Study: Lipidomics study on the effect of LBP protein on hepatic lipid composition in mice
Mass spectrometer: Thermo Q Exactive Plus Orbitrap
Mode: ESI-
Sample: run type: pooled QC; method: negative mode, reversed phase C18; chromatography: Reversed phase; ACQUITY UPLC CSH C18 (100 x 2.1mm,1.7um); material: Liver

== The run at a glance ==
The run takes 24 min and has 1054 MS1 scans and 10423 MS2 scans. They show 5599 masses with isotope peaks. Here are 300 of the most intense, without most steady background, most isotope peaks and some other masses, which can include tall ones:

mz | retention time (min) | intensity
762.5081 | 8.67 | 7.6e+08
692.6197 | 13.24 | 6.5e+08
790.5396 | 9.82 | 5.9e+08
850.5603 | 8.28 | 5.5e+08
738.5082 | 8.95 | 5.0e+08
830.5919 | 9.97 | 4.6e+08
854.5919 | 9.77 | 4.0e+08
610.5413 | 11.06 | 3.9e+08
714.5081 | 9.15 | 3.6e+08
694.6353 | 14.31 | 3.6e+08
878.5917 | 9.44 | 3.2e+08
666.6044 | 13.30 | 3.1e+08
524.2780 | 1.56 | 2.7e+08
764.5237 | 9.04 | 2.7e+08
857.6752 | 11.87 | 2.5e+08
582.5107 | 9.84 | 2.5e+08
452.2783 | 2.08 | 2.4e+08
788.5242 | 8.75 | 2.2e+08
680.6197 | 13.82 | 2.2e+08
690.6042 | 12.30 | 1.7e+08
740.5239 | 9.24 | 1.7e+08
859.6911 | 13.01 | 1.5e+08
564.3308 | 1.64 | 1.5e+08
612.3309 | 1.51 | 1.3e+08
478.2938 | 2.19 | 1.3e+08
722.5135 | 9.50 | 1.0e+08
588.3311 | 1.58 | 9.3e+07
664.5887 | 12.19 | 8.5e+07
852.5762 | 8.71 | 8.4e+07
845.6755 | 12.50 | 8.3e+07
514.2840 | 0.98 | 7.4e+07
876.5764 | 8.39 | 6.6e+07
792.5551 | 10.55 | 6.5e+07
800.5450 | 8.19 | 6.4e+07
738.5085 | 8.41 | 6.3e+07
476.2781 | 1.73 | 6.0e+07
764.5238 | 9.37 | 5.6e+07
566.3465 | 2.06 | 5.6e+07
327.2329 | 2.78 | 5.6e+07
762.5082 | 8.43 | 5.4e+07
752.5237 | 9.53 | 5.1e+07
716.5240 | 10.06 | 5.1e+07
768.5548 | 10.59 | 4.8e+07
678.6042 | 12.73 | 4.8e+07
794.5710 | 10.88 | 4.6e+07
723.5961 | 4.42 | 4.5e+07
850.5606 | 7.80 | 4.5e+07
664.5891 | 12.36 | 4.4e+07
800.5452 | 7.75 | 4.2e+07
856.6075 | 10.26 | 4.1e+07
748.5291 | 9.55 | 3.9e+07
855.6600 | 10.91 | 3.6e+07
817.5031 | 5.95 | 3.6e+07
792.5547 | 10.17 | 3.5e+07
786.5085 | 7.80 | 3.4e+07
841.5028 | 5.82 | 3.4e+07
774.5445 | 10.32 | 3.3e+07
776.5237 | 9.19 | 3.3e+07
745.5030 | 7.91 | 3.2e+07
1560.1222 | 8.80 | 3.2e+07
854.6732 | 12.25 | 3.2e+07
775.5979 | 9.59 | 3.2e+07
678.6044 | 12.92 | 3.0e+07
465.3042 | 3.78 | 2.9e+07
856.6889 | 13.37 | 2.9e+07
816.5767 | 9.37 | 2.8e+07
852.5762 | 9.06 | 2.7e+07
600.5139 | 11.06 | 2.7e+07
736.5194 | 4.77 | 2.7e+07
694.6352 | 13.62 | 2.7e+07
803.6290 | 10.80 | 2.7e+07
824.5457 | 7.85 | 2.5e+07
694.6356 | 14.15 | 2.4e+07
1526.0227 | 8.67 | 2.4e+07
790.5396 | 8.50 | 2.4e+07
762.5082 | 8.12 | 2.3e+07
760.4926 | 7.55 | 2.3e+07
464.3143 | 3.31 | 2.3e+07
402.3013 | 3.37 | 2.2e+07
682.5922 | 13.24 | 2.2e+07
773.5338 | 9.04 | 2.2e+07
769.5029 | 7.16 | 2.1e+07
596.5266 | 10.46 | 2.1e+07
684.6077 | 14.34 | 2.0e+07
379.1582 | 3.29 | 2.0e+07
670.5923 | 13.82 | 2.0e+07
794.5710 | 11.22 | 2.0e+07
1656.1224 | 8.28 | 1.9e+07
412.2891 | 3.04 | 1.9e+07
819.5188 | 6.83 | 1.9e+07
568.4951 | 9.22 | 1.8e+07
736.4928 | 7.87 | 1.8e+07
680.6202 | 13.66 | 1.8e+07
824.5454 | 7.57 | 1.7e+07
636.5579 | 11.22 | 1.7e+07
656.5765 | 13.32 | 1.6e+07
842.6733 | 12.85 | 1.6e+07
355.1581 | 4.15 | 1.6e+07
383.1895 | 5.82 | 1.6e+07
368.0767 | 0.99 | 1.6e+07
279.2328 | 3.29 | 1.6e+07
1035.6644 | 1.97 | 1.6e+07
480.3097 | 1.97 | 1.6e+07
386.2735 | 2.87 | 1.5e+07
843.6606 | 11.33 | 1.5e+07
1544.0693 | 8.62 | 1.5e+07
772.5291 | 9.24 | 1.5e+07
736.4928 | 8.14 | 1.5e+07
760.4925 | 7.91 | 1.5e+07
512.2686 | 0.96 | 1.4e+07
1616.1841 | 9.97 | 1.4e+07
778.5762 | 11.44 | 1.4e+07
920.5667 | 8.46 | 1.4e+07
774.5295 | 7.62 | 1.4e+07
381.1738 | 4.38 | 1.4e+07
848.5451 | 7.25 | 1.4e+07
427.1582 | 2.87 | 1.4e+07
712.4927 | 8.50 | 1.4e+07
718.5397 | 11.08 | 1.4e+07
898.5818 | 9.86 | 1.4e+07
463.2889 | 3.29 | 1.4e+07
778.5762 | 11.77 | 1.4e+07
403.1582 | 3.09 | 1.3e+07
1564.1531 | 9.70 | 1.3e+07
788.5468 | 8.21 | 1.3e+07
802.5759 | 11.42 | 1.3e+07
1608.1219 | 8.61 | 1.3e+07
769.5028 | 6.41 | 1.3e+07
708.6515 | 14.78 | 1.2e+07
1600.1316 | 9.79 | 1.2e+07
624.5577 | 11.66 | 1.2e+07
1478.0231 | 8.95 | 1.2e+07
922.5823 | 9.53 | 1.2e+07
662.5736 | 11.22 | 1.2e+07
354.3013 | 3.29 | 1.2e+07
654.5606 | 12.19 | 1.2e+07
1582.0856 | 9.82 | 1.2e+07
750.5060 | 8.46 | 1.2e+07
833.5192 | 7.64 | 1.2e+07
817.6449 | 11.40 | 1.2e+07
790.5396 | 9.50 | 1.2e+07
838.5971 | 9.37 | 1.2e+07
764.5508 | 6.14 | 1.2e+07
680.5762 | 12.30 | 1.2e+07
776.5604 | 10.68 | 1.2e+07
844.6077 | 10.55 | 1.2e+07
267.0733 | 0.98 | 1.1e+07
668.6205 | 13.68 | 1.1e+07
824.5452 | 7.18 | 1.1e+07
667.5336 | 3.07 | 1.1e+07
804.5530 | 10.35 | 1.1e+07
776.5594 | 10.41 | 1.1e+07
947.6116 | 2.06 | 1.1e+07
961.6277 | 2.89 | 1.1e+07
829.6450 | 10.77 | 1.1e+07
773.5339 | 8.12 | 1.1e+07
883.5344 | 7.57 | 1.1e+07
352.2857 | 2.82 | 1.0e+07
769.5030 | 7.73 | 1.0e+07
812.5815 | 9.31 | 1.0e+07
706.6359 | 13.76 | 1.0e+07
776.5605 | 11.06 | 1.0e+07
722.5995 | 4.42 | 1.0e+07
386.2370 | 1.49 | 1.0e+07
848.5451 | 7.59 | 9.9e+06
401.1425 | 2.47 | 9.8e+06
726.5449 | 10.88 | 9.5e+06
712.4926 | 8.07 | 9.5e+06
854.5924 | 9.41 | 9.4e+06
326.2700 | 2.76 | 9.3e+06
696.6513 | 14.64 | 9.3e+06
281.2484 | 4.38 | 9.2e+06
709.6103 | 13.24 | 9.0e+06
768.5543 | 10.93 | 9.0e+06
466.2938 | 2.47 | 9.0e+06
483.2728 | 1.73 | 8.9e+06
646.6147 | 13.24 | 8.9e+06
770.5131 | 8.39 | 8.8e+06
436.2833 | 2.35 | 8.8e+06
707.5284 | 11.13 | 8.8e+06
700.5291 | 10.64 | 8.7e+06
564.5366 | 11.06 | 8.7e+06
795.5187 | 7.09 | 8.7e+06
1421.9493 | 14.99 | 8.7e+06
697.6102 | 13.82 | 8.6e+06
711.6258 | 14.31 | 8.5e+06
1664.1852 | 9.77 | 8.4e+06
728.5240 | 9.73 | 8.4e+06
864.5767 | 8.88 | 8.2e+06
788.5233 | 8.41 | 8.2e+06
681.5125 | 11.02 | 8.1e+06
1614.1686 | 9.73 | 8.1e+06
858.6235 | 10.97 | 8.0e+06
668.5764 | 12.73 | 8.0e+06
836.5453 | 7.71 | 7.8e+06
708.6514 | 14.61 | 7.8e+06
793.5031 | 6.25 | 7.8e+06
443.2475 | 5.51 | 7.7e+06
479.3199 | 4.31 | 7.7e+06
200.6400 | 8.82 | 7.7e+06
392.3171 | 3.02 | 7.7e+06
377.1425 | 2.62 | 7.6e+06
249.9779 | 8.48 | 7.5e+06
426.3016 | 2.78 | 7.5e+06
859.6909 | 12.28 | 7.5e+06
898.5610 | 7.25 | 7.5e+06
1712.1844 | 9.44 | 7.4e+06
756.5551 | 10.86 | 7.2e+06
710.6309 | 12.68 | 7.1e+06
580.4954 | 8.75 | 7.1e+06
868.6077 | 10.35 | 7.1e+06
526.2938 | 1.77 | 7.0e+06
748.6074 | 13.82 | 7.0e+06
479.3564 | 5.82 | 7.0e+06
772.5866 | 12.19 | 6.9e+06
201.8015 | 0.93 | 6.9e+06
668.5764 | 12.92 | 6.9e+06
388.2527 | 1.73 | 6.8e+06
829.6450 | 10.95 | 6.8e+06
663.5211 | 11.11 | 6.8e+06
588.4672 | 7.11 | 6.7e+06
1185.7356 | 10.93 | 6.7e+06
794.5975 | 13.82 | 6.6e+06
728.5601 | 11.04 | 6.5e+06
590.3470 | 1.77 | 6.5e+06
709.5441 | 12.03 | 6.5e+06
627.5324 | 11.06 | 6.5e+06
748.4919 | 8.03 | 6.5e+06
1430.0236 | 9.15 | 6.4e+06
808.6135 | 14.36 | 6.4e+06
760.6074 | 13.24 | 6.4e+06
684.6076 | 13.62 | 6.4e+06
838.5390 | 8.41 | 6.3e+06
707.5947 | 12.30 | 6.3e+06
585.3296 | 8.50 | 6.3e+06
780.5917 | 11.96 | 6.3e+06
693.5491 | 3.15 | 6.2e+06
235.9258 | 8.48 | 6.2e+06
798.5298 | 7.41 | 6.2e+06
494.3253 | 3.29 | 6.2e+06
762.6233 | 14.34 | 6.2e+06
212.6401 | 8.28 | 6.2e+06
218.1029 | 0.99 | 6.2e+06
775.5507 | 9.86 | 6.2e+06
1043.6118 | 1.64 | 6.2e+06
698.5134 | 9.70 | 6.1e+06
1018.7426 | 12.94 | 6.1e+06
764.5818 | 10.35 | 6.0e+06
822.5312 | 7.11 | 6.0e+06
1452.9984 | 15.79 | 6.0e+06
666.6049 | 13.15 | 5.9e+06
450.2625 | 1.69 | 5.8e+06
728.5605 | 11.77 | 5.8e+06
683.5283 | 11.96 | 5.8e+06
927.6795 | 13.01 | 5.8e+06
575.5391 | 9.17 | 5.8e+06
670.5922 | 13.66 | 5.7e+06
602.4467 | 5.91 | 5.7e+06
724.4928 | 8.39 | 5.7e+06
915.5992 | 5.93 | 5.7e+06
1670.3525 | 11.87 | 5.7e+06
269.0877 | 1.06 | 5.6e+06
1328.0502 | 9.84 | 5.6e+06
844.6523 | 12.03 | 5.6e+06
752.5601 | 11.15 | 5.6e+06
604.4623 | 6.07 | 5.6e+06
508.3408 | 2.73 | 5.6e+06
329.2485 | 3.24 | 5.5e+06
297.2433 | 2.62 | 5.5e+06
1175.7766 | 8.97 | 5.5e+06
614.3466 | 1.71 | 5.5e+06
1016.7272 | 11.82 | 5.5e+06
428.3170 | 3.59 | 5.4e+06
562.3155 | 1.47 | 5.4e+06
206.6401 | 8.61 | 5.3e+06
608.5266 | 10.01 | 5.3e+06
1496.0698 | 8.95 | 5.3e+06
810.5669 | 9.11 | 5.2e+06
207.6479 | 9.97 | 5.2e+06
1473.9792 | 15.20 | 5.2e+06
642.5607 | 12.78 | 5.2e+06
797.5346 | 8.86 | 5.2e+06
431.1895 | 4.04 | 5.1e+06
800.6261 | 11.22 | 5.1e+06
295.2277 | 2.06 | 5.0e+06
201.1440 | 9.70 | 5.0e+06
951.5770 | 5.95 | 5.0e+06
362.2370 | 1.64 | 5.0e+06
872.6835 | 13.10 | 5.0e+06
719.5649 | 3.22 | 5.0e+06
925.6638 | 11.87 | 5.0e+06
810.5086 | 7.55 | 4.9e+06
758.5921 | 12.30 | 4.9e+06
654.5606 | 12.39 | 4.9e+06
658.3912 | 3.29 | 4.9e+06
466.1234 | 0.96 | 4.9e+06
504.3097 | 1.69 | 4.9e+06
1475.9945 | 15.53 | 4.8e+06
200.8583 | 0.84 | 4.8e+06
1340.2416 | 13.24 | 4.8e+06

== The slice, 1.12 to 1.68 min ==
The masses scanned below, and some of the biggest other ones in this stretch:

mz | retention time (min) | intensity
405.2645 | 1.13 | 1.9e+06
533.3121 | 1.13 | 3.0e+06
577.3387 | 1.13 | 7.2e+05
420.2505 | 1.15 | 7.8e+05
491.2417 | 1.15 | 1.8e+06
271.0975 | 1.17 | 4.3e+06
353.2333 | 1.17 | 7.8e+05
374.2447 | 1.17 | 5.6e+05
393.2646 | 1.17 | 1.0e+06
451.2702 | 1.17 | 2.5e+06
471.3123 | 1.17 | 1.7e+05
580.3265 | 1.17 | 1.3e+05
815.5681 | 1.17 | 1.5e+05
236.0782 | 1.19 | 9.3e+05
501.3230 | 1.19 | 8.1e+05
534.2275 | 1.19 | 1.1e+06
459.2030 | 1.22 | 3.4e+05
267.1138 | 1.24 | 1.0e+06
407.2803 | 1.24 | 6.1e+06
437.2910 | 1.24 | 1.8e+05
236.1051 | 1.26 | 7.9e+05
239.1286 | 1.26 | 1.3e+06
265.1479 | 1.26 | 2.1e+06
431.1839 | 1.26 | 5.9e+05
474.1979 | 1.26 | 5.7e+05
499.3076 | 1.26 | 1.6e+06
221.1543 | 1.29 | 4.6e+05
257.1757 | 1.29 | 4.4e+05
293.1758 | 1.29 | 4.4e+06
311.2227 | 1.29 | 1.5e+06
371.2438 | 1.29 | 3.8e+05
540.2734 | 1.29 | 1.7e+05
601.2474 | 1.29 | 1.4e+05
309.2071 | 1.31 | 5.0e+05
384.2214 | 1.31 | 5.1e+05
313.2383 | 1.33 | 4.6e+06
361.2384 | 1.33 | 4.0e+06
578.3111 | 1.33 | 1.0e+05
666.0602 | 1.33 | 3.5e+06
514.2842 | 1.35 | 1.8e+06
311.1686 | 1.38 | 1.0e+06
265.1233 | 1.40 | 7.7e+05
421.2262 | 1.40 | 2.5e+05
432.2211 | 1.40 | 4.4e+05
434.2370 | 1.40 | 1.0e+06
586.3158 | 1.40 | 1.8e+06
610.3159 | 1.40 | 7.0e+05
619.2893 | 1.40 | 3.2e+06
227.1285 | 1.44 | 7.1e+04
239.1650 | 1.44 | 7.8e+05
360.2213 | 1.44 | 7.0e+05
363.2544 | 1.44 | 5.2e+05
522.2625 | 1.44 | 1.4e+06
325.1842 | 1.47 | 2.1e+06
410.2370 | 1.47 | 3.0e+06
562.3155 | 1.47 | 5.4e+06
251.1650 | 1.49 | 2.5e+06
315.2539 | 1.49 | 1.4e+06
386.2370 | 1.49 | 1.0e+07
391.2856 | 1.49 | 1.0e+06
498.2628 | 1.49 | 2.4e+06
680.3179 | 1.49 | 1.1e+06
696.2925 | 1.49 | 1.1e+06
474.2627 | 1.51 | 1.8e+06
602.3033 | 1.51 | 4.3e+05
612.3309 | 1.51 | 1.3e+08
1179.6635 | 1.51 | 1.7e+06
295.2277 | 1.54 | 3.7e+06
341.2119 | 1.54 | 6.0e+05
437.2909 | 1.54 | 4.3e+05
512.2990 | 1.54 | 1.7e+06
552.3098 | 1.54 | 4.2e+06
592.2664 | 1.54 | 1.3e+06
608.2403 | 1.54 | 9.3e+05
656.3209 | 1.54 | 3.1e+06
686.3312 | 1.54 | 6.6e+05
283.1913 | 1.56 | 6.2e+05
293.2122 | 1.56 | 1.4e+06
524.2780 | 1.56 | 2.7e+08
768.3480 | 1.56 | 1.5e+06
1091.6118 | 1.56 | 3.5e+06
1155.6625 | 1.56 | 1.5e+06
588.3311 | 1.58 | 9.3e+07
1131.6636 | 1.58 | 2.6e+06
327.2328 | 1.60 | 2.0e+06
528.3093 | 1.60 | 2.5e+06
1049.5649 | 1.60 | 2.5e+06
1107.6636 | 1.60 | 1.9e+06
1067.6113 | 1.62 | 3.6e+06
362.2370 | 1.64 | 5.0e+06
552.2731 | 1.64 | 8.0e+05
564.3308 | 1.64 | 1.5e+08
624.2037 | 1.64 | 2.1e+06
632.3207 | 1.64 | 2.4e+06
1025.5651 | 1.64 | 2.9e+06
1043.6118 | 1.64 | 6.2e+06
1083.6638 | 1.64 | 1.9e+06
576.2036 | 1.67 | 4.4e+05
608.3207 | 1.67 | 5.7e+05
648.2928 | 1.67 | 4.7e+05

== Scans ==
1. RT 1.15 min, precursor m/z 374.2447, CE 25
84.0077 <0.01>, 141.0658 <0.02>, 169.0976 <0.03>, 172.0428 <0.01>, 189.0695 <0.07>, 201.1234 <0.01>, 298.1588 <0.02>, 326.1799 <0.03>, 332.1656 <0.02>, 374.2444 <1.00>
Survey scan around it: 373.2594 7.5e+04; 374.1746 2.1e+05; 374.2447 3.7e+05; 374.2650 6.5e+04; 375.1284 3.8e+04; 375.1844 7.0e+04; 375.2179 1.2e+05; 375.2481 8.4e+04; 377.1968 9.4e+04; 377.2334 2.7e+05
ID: Best ion formula, uncertain: C21H32N3O3-. This ion alone may not settle the call.

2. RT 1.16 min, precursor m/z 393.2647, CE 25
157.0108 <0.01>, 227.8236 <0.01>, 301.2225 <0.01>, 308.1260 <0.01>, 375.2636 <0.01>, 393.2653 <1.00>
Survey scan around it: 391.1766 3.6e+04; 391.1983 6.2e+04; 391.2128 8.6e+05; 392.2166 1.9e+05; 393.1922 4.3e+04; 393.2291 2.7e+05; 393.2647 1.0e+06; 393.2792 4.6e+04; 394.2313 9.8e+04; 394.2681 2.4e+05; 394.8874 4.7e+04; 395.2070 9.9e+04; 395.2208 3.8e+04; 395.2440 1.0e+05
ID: Best ion formula, uncertain: C23H37O5-. A better scan would help confirm this.

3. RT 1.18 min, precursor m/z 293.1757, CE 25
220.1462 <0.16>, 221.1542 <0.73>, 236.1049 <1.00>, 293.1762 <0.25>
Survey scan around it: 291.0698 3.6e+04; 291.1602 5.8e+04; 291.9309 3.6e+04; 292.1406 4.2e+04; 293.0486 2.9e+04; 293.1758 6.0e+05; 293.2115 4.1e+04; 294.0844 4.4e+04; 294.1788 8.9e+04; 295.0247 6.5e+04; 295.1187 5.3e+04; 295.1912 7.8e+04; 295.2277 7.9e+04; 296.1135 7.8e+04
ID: Composition C17H25O4-; not identified further. Estimated probability 1.00.
Peaks: 220.1462 = C14H20O2-• | 221.1542 = C14H21O2- loss of C3H4O2 | 236.1049 = C13H16O4-• | 293.1762 = precursor

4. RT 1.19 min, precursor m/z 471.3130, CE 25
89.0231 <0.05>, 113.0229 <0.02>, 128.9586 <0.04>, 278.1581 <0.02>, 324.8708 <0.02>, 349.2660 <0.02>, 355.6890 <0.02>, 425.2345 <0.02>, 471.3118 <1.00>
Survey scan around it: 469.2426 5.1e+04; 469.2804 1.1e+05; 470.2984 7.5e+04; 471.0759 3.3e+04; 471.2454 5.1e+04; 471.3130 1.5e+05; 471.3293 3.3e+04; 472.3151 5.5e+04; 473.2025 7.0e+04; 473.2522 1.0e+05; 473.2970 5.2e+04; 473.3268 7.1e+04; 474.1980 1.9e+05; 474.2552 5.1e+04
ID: Best ion formula, uncertain: C29H43O5-. A better scan would help confirm this.

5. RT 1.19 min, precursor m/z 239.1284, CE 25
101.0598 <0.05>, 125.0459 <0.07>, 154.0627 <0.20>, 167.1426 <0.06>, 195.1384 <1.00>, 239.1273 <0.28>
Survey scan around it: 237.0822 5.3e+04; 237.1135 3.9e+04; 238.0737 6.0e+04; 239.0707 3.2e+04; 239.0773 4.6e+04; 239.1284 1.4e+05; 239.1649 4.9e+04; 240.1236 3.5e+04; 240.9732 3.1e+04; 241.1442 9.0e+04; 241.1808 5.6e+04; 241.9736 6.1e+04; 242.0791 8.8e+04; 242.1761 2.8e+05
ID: C13H19O4-; most likely C13H20O4 as [M-H]-. No structure assigned. Estimated probability 0.97.
Peaks: 101.0598 = C5H9O2- loss of C8H10O2 | 154.0627 = C8H10O3-• | 195.1384 = C12H19O2- loss of CO2 | 239.1273 = precursor
Structure candidates for C13H20O4 [M-H]-, most likely first: CC(C)CC(=O)C1=C(O)C(CC(C)C)OC1=O 0.07 | CC(C)(C)C(=O)C1(O)OC(=O)C=C1C(C)(C)C (in silico) 0.07 | something else 0.86

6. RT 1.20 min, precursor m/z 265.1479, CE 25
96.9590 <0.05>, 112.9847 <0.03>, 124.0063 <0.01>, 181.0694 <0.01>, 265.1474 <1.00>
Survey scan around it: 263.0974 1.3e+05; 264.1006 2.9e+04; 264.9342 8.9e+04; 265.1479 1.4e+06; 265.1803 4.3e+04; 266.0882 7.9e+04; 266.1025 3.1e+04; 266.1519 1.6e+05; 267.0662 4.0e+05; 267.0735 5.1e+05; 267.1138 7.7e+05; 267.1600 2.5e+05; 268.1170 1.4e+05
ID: Best ion formula, uncertain: C12H25O4S-.

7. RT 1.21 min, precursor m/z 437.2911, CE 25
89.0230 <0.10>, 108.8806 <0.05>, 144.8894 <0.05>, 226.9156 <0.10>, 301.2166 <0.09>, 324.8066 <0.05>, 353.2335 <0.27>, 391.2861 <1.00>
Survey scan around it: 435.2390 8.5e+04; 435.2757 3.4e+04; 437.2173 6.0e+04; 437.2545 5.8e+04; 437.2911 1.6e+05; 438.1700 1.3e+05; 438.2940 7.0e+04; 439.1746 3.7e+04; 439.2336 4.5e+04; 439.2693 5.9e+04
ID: Composition C25H41O6-; not identified further. Estimated probability 1.00.
Peaks: 301.2166 = C20H29O2- loss of C5H12O4 | 353.2335 = C20H33O5- loss of C5H8O | 391.2861 = C24H39O4- loss of CH2O2

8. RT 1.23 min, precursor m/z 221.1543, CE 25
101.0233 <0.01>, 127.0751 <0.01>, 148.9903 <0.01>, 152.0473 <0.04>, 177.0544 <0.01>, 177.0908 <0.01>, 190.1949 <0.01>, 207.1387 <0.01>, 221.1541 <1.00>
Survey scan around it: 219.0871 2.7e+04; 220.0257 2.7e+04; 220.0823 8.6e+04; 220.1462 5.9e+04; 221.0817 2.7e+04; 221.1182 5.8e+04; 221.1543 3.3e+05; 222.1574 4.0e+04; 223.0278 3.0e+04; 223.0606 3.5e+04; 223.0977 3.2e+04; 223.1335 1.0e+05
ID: Composition C14H21O2-; not identified further. May be an in-source fragment.

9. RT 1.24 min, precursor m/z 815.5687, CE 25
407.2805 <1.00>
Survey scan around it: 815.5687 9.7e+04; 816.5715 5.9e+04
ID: Best ion formula, uncertain: C48H79O10-. Estimated probability 0.71.
Peaks: 407.2805 = C24H39O5-

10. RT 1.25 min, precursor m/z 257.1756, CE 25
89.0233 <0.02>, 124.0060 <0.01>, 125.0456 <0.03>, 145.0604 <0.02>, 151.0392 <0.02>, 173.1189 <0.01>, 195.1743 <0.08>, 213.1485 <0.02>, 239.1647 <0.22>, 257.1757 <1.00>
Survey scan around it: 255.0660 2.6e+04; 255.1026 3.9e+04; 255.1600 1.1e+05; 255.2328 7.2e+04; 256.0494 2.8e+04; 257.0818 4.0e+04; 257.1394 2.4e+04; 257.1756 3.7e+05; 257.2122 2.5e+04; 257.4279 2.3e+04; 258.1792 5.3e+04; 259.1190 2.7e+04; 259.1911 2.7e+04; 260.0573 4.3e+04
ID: C14H25O4-; most likely C14H26O4 as [M-H]-. No structure assigned. Estimated probability 0.93. Likely class: Fatty Acyls.
Peaks: 173.1189 = C9H17O3- loss of C5H8O | 195.1743 = C13H23O- loss of CH2O3 | 213.1485 = C12H21O3- loss of C2H4O | 239.1647 = C14H23O3- loss of H2O | 257.1757 = precursor

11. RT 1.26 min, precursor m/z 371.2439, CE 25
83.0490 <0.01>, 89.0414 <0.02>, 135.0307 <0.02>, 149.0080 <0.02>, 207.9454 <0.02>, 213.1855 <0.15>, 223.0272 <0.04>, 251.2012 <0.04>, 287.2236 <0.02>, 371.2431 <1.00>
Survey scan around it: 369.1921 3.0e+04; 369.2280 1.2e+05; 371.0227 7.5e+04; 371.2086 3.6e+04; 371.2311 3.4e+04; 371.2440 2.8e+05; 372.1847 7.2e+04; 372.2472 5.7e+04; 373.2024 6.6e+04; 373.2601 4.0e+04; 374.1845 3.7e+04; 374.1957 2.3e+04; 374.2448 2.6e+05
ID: Best ion formula, uncertain: C20H35O6-. A better scan would help confirm this. Estimated probability 0.69.
Peaks: 135.0307 = C4H7O5- | 149.0080 = C4H5O6- | 213.1855 = C13H25O2- loss of C7H10O4 | 251.2012 = C16H27O2- loss of C4H8O4 | 371.2431 = precursor

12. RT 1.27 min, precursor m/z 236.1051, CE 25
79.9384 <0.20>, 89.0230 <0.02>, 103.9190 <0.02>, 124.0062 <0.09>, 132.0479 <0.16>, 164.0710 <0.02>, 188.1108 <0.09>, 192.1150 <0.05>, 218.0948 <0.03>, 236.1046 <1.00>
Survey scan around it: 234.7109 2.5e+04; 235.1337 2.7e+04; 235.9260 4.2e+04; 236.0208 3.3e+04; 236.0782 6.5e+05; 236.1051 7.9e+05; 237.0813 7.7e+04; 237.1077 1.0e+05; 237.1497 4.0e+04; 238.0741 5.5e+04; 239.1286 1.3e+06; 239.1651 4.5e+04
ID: Appears at about the same time as scan 3, which has this ion among its fragments, so it may be a piece formed before the scan. Going by this scan only: Mass differences fit H2O to 218.0948, CO2 to 192.1150.

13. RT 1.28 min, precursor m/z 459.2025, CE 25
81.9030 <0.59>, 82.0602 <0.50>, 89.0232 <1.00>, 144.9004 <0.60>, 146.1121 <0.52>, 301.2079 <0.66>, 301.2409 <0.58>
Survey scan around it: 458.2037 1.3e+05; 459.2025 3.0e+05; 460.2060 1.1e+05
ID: Best ion formula, uncertain: C25H31O8-.

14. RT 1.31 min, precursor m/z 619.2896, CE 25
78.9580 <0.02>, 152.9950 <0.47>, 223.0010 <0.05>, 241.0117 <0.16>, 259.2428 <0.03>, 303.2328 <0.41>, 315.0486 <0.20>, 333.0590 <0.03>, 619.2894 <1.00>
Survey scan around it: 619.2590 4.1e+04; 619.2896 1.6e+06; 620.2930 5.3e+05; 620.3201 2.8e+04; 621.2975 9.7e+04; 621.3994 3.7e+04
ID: Lipid: LPI 20:4 (C29H49O12P, [M-H]-).
Peaks: 152.9950 = C3H6O5P- | 223.0010 = C6H8O7P- | 241.0117 = C6H10O8P- | 259.2428 = C19H31- | 303.2328 = C20H31O2- | 315.0486 = C9H16O10P- | 333.0590 = C9H18O11P- | 619.2894 = precursor

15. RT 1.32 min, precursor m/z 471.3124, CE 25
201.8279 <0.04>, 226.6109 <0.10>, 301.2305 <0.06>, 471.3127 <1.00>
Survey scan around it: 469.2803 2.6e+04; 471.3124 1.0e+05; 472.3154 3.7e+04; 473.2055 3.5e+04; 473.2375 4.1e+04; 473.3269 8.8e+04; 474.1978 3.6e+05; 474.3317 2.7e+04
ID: Best ion formula, uncertain: C29H43O5-. This ion alone may not settle the call.

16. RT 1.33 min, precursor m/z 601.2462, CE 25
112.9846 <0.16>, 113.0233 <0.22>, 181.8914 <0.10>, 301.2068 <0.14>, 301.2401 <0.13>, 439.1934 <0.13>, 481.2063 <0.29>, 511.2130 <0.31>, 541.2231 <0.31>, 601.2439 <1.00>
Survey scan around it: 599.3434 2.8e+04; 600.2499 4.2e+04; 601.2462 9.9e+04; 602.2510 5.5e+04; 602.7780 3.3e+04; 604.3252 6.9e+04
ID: Mass differences fit C2H4O2 to 541.2231, C6H10O5 to 439.1934.

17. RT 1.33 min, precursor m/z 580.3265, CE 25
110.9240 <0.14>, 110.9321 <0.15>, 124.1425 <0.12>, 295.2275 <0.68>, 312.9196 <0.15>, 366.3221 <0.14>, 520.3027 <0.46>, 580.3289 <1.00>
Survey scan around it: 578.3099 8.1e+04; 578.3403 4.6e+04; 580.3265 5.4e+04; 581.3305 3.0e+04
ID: Tentative formulas, best first: C27H51NO10P-, score 0.71. Under C27H51NO10P-: fragment formulas: 520.3027 C25H47NO8P-, 295.2275 C18H31O3-.

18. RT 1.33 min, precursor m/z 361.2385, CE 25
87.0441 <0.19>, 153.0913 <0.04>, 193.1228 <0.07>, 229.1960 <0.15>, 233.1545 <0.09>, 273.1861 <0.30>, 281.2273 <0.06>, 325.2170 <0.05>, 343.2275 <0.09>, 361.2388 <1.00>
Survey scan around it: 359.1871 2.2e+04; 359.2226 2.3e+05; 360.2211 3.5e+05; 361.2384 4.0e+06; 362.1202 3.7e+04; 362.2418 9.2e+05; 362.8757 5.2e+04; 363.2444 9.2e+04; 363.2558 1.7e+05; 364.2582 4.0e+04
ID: C22H33O4-; most likely C22H34O4 as [M-H]-. No structure assigned. Estimated probability 0.99. Likely class: Fatty Acyls.
Peaks: 87.0441 = C4H7O2- | 153.0913 = C9H13O2- | 193.1228 = C12H17O2- loss of C10H16O2 | 229.1960 = C17H25- loss of C5H8O4 | 233.1545 = C15H21O2- loss of C7H12O2 | 273.1861 = C18H25O2- loss of C4H8O2 | 281.2273 = C21H29- loss of CH4O4 | 325.2170 = C22H29O2- loss of 2 H2O | 343.2275 = C22H31O3- loss of H2O | 361.2388 = precursor

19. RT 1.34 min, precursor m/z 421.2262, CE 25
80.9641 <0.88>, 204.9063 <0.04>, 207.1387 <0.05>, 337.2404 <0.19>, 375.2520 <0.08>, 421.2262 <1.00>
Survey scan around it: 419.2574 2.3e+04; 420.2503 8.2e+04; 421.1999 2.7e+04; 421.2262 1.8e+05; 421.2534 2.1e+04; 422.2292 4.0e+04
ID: Best ion formula, uncertain: C20H37O7S-.

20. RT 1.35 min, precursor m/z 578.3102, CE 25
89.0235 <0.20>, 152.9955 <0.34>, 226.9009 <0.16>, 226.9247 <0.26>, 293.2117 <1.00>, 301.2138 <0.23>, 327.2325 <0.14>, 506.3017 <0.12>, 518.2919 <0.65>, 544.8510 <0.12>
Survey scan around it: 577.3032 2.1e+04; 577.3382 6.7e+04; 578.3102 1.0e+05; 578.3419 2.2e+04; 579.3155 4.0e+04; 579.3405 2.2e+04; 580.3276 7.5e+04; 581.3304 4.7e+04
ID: Tentatively the lipid LPC 18:3;O (C26H48NO8P, [M+HCOO]-). A better scan would help confirm this. Estimated probability 0.78.
Peaks: 89.0235 = C3H5O3- | 152.9955 = C3H6O5P- | 293.2117 = C18H29O3-

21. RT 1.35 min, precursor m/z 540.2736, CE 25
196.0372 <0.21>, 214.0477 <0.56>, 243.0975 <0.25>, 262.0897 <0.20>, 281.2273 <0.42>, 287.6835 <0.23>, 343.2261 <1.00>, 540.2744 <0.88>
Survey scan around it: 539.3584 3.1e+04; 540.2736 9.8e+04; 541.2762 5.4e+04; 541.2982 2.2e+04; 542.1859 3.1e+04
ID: [M-H]- of LPE 22:6;O, C27H44NO8P. Estimated probability 0.93.
Peaks: 196.0372 = C5H11NO5P- | 214.0477 = C5H13NO6P- | 281.2273 = C21H29- | 343.2261 = C15H36O6P- loss of C12H7NO2 | 540.2744 = precursor

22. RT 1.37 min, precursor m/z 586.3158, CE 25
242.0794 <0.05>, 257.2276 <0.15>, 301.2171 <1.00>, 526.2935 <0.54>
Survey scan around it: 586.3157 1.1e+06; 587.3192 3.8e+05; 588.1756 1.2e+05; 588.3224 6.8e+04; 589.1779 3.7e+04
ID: lysophosphatidylcholine; LPC 20:5; C28H48NO7P; [M+HCOO]-.
Peaks: 242.0794 = C7H17NO6P- | 257.2276 = C19H29- | 301.2171 = C20H29O2- | 526.2935 = C27H45NO7P- loss of C2H4O2

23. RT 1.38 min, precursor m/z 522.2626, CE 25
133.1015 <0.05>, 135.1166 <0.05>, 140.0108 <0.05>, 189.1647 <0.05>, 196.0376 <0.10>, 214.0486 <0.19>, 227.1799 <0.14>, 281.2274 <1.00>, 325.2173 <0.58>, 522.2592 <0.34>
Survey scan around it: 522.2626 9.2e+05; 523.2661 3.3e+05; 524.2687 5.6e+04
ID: Tentatively the lipid LPE 22:7 (C27H42NO7P, [M-H]-). Estimated probability 0.57.
Peaks: 133.1015 = C10H13- | 140.0108 = C2H7NO4P- | 189.1647 = C14H21- | 196.0376 = C5H11NO5P- | 214.0486 = C5H13NO6P- | 227.1799 = C17H23- | 281.2274 = C21H29- | 325.2173 = C22H29O2- loss of C5H12NO5P | 522.2592 = precursor

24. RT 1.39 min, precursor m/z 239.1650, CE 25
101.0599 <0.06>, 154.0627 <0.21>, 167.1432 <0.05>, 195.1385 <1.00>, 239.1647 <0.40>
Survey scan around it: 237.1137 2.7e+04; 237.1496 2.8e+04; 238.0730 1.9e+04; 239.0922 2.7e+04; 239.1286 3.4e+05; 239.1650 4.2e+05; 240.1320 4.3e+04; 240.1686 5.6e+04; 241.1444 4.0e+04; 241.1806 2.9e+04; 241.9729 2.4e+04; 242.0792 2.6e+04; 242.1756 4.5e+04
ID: C14H23O3-; most likely C14H24O3 as [M-H]-. No structure assigned. Estimated probability 0.80.
Peaks: 101.0599 = C5H9O2- loss of C9H14O | 154.0627 = C8H10O3-• | 167.1432 = C11H19O- loss of C3H4O2 | 195.1385 = C12H19O2- loss of C2H4O | 239.1647 = precursor
Structure candidates for C14H24O3 [M-H]-, most likely first: 4-hydroxy-5-methyl-3-nonylideneoxolan-2-one, CCCCCCCCC=C1C(=O)OC(C)C1O 0.12 | something else 0.88

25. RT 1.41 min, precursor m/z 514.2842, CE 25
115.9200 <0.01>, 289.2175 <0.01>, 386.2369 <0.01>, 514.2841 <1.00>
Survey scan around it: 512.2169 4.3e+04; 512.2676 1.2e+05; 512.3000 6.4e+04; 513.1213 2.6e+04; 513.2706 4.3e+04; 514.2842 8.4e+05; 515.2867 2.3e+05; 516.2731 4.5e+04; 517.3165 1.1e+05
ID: Best ion formula, uncertain: C26H44NO7S-. Estimated probability 0.52.
Peaks: 289.2175 = C19H29O2- | 386.2369 = C20H36NO4S- loss of C6H8O3 | 514.2841 = precursor
Structure candidates for C26H45NO7S [M-H]-, most likely first: Taurocholic acid, CC(CCC(=O)NCCS(=O)(=O)O)C1CCC2C3C(O)CC4CC(O)CCC4(C)C3CC(O)C12C 0.11 | something else 0.89

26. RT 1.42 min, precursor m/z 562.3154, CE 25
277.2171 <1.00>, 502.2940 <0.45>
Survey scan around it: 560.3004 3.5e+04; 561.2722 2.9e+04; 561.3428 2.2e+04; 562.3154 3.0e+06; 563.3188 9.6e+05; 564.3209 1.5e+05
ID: C27H49NO9P-; most likely C26H48NO7P as [M+HCOO]-. No structure assigned. Estimated probability 0.95. Likely class: Glycerophospholipids.
Peaks: 277.2171 = C18H29O2- | 502.2940 = C25H45NO7P- loss of C2H4O2

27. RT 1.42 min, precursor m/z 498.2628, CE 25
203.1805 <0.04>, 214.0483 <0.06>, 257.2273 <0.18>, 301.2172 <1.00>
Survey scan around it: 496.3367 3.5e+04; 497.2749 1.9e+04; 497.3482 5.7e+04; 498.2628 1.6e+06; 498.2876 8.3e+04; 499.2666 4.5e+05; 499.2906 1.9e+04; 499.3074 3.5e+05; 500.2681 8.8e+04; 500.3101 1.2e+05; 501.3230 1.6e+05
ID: Level 3: LPE 20:5 | C25H42NO7P | [M-H]-.
Peaks: 203.1805 = C15H23- | 214.0483 = C5H13NO6P- | 257.2273 = C19H29- | 301.2172 = C20H29O2- loss of C5H12NO5P

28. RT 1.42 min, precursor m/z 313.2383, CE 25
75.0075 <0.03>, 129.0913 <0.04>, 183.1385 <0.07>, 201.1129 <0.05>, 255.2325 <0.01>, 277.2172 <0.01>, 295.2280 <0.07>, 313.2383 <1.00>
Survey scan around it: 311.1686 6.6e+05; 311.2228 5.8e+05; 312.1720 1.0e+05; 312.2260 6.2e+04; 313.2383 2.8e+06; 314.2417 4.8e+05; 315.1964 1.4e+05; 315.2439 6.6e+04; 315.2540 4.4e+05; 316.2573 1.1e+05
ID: Composition C18H33O4-; not identified further. Estimated probability 1.00. Likely class: Fatty Acyls.
Peaks: 129.0913 = C7H13O2- loss of C11H20O2 | 183.1385 = C11H19O2- loss of C7H14O2 | 201.1129 = C10H17O4- loss of C8H16 | 255.2325 = C16H31O2- loss of C2H2O2 | 277.2172 = C18H29O2- loss of 2 H2O | 295.2280 = C18H31O3- loss of H2O | 313.2383 = precursor

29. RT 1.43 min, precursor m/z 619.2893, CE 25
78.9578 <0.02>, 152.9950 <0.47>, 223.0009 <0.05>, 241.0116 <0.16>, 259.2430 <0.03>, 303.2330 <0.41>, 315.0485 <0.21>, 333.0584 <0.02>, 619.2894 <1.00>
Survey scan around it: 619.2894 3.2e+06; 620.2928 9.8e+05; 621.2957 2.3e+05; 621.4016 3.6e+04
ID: Level 3: LPI 20:4 | C29H49O12P | [M-H]-.
Peaks: 152.9950 = C3H6O5P- | 223.0009 = C6H8O7P- | 241.0116 = C6H10O8P- | 259.2430 = C19H31- | 303.2330 = C20H31O2- | 315.0485 = C9H16O10P- | 333.0584 = C9H18O11P- | 619.2894 = precursor

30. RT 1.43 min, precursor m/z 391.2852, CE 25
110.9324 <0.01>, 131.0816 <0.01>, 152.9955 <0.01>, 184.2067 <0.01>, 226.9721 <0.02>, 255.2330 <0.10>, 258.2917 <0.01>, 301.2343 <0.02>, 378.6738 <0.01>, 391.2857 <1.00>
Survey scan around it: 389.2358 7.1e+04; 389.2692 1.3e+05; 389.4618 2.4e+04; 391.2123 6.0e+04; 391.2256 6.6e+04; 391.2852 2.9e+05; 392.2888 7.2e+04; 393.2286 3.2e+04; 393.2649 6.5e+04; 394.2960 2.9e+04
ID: Best ion formula, uncertain: C24H39O4-. Estimated probability 0.73.
Peaks: 255.2330 = C16H31O2- loss of C8H8O2 | 391.2857 = precursor

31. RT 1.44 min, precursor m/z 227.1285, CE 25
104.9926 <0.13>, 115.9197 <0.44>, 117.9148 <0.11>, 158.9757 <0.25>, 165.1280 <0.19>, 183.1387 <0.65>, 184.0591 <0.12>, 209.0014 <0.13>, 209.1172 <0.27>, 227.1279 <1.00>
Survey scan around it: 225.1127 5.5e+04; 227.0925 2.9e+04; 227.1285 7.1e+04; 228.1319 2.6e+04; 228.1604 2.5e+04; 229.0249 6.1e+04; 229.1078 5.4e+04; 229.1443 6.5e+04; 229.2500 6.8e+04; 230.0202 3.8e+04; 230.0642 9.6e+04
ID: Mass differences fit H2O to 209.1172, CO2 to 183.1387.

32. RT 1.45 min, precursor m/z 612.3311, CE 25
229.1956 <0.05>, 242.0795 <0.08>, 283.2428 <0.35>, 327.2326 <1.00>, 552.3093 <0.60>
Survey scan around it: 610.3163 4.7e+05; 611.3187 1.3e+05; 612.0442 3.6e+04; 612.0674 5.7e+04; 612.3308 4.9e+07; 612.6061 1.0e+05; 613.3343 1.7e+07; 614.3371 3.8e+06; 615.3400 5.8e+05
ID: Lipid: LPC 22:6 (C30H50NO7P, [M+HCOO]-).
Peaks: 229.1956 = C17H25- | 242.0795 = C7H17NO6P- | 283.2428 = C21H31- | 327.2326 = C22H31O2- | 552.3093 = C29H47NO7P- loss of C2H4O2

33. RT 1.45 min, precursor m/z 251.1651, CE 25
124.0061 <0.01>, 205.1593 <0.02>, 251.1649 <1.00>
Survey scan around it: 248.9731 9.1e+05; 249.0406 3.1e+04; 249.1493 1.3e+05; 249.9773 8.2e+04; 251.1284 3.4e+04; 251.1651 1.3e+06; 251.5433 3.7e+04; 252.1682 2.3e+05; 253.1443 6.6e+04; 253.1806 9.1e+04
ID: Best ion formula, uncertain: C15H23O3-. Estimated probability 0.77.
Peaks: 205.1593 = C14H21O- loss of CH2O2 | 251.1649 = precursor

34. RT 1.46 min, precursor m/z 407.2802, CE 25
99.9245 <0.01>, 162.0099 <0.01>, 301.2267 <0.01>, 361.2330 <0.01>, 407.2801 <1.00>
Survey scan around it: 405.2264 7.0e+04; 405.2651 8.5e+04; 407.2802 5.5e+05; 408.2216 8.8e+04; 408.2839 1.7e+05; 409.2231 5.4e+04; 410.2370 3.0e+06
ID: Best ion formula, uncertain: C24H39O5-.

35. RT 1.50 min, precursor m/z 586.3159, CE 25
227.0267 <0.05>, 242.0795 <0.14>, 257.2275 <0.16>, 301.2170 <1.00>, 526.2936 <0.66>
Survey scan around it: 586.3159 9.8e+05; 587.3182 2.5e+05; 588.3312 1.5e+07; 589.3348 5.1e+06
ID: Fragments are those of a lysophosphatidylcholine. Mass fits LPC 20:5, C28H48NO7P, as [M+HCOO]-.
Peaks: 242.0795 = C7H17NO6P- | 257.2275 = C19H29- | 301.2170 = C20H29O2- | 526.2936 = C27H45NO7P- loss of C2H4O2

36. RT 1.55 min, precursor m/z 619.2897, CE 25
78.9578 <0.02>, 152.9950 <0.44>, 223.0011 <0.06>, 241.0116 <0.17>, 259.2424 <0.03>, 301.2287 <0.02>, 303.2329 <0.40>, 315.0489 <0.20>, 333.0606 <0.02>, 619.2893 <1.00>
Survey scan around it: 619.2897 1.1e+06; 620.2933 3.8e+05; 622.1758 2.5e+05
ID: Level 3: LPI 20:4 | C29H49O12P | [M-H]-.
Peaks: 152.9950 = C3H6O5P- | 223.0011 = C6H8O7P- | 241.0116 = C6H10O8P- | 259.2424 = C19H31- | 303.2329 = C20H31O2- | 315.0489 = C9H16O10P- | 333.0606 = C16H13O8- | 619.2893 = precursor

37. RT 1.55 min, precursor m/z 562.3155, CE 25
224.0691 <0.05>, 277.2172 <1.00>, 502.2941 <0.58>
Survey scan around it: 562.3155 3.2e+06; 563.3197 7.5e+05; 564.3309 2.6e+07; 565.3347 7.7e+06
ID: Level 3: LPC 18:3 | C26H48NO7P | [M+HCOO]-.
Peaks: 224.0691 = C7H15NO5P- | 277.2172 = C18H29O2- | 502.2941 = C25H45NO7P- loss of C2H4O2

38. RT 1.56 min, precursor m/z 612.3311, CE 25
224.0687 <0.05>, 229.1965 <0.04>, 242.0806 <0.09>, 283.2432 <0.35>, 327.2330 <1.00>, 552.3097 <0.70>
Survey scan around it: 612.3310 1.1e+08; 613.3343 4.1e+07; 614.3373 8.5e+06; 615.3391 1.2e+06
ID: Fragments are those of a lysophosphatidylcholine. Mass fits LPC 22:6, C30H50NO7P, as [M+HCOO]-.
Peaks: 224.0687 = C7H15NO5P- | 229.1965 = C17H25- | 242.0806 = C7H17NO6P- | 283.2432 = C21H31- | 327.2330 = C22H31O2- | 552.3097 = C29H47NO7P- loss of C2H4O2

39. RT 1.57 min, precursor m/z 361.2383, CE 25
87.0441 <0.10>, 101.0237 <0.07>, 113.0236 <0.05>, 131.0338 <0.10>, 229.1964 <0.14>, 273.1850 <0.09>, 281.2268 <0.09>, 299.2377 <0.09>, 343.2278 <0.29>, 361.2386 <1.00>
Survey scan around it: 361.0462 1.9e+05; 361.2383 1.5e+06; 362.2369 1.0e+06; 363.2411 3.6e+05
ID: Composition C22H33O4-; not identified further. Estimated probability 1.00.
Peaks: 87.0441 = C4H7O2- | 101.0237 = C4H5O3- | 113.0236 = C5H5O3- | 229.1964 = C17H25- loss of C5H8O4 | 273.1850 = C18H25O2- loss of C4H8O2 | 281.2268 = C21H29- loss of CH4O4 | 299.2377 = C21H31O- loss of CH2O3 | 343.2278 = C22H31O3- loss of H2O | 361.2386 = precursor

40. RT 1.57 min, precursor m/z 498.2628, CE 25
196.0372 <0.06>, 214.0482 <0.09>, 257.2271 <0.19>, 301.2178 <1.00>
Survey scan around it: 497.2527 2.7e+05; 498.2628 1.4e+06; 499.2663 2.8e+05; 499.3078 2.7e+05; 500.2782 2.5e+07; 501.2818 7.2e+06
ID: lysophosphatidylethanolamine; LPE 20:5; C25H42NO7P; [M-H]-. The chain is known only by its carbons and double bonds.
Peaks: 196.0372 = C5H11NO5P- | 214.0482 = C5H13NO6P- | 257.2271 = C19H29- | 301.2178 = C20H29O2- loss of C5H12NO5P

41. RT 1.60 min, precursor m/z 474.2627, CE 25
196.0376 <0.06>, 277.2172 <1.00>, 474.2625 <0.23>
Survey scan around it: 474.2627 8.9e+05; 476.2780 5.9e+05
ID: lysophosphatidylethanolamine; LPE 18:3; C23H42NO7P; [M-H]-.
Peaks: 196.0376 = C5H11NO5P- | 277.2172 = C18H29O2- loss of C5H12NO5P | 474.2625 = precursor

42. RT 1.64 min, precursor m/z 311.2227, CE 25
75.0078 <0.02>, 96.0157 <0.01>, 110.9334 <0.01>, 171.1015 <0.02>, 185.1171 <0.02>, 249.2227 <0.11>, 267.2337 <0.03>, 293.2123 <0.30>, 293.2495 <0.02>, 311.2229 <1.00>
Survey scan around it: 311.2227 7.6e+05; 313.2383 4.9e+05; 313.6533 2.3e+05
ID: C18H31O4-; most likely C18H32O4 as [M-H]-. No structure assigned. Estimated probability 0.96. Likely class: Fatty Acyls.
Peaks: 75.0078 = C2H3O3- | 249.2227 = C17H29O- loss of CH2O3 | 267.2337 = C17H31O2- loss of CO2 | 293.2123 = C18H29O3- loss of H2O | 311.2229 = precursor

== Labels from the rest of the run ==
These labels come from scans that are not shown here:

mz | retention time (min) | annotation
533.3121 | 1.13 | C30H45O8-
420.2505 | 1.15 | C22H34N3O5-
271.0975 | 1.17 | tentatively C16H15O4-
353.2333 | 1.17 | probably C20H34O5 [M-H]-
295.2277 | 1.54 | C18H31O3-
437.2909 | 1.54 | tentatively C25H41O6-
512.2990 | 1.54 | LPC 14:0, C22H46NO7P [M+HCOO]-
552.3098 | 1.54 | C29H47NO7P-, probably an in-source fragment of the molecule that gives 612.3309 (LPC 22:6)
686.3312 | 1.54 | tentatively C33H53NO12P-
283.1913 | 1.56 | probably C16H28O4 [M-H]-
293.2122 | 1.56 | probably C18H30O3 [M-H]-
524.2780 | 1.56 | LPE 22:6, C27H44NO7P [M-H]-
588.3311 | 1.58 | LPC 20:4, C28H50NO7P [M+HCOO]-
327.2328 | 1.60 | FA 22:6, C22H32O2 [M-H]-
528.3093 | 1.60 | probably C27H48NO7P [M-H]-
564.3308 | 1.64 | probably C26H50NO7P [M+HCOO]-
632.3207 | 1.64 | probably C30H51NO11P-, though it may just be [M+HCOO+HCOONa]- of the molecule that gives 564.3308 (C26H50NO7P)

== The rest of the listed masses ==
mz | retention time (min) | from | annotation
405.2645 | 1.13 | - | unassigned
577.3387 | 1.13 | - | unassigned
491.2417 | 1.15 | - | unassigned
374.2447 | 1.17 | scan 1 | tentatively C21H32N3O3-
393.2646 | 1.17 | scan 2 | tentatively C23H37O5-
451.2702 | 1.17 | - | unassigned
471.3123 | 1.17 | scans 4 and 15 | tentatively C29H43O5-
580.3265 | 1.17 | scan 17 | unassigned
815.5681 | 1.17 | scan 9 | tentatively C48H79O10-
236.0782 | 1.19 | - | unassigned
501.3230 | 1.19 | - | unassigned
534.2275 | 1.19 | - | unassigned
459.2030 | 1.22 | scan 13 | tentatively C25H31O8-
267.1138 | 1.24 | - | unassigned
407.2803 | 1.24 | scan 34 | tentatively C24H39O5-
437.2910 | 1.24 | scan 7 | C25H41O6-
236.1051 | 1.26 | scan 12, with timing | probably an in-source fragment of the molecule that gives 293.1758 (C17H25O4-)
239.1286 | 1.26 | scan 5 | probably C13H20O4 [M-H]-
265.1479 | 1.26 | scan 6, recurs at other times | tentatively C12H25O4S- (perhaps background, or a peak's tail)
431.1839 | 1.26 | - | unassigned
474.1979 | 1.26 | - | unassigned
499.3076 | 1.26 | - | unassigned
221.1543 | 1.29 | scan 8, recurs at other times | probably C14H21O2- (perhaps background, or a peak's tail)
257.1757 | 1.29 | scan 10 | probably C14H26O4 [M-H]-
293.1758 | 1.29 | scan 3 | C17H25O4-
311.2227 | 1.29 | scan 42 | probably C18H32O4 [M-H]-
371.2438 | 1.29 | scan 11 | tentatively C20H35O6-
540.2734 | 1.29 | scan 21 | LPE 22:6;O, C27H44NO8P [M-H]-
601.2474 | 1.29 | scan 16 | unassigned
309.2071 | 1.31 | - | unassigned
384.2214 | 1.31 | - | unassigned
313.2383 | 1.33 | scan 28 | C18H33O4-
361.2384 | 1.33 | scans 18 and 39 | probably C22H34O4 [M-H]-
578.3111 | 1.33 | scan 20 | tentatively LPC 18:3;O, C26H48NO8P [M+HCOO]-
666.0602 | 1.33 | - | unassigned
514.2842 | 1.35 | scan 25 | tentatively C26H44NO7S-
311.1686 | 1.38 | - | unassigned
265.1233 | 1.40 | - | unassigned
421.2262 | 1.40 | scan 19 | tentatively C20H37O7S-
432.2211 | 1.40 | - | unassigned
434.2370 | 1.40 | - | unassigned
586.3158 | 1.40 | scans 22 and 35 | LPC 20:5, C28H48NO7P [M+HCOO]-
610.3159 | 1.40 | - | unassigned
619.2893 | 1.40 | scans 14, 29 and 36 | LPI 20:4, C29H49O12P [M-H]-
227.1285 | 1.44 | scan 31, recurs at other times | unassigned (perhaps background, or a peak's tail)
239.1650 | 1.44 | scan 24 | probably C14H24O3 [M-H]-
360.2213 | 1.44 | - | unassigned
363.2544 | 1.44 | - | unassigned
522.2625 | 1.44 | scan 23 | tentatively LPE 22:7, C27H42NO7P [M-H]-
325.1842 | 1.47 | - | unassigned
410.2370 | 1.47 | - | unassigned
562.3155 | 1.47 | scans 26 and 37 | LPC 18:3, C26H48NO7P [M+HCOO]-
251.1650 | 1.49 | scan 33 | tentatively C15H23O3-
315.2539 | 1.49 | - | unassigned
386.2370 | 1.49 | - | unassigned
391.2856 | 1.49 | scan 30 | tentatively C24H39O4-
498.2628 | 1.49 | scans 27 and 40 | LPE 20:5, C25H42NO7P [M-H]-
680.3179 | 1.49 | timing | probably [M+HCOO+HCOONa]- of the molecule that gives 612.3309 (LPC 22:6)
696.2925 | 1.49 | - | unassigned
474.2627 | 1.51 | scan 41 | LPE 18:3, C23H42NO7P [M-H]-
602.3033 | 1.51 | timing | probably [M+Cl]- of the molecule that gives 612.3309 (LPC 22:6)
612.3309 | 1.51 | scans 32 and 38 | LPC 22:6, C30H50NO7P [M+HCOO]-
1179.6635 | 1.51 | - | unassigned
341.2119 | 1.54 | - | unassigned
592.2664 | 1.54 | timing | probably [M-H+HCOONa]- of the molecule that gives 524.2780 (LPE 22:6)
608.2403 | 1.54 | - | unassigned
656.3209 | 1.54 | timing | probably [M+HCOO+HCOONa]- of the molecule that gives 588.3311 (LPC 20:4)
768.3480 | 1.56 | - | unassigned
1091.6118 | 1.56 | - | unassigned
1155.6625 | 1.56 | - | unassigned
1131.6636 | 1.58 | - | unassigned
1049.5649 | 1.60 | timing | probably [2M-H]- of the molecule that gives 524.2780 (LPE 22:6)
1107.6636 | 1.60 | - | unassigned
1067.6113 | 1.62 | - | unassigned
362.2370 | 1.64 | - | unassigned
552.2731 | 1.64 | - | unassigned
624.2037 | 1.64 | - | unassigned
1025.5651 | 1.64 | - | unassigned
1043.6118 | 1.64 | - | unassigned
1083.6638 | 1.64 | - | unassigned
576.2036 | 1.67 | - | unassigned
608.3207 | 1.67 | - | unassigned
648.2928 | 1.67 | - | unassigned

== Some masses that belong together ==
- At 1.51 min, 4 masses probably come from one molecule, LPC 22:6 (C30H50NO7P): 612.3309 [M+HCOO]-, 602.3033 [M+Cl]-, 680.3179 [M+HCOO+HCOONa]- and 552.3098 fragment.
- At 1.56 min, 3 masses probably come from one molecule, LPE 22:6 (C27H44NO7P): 524.2780 [M-H]-, 592.2664 [M-H+HCOONa]- and 1049.5649 [2M-H]-.
- At 1.58 min, 2 masses probably come from one molecule, LPC 20:4 (C28H50NO7P): 588.3311 [M+HCOO]- and 656.3209 [M+HCOO+HCOONa]-.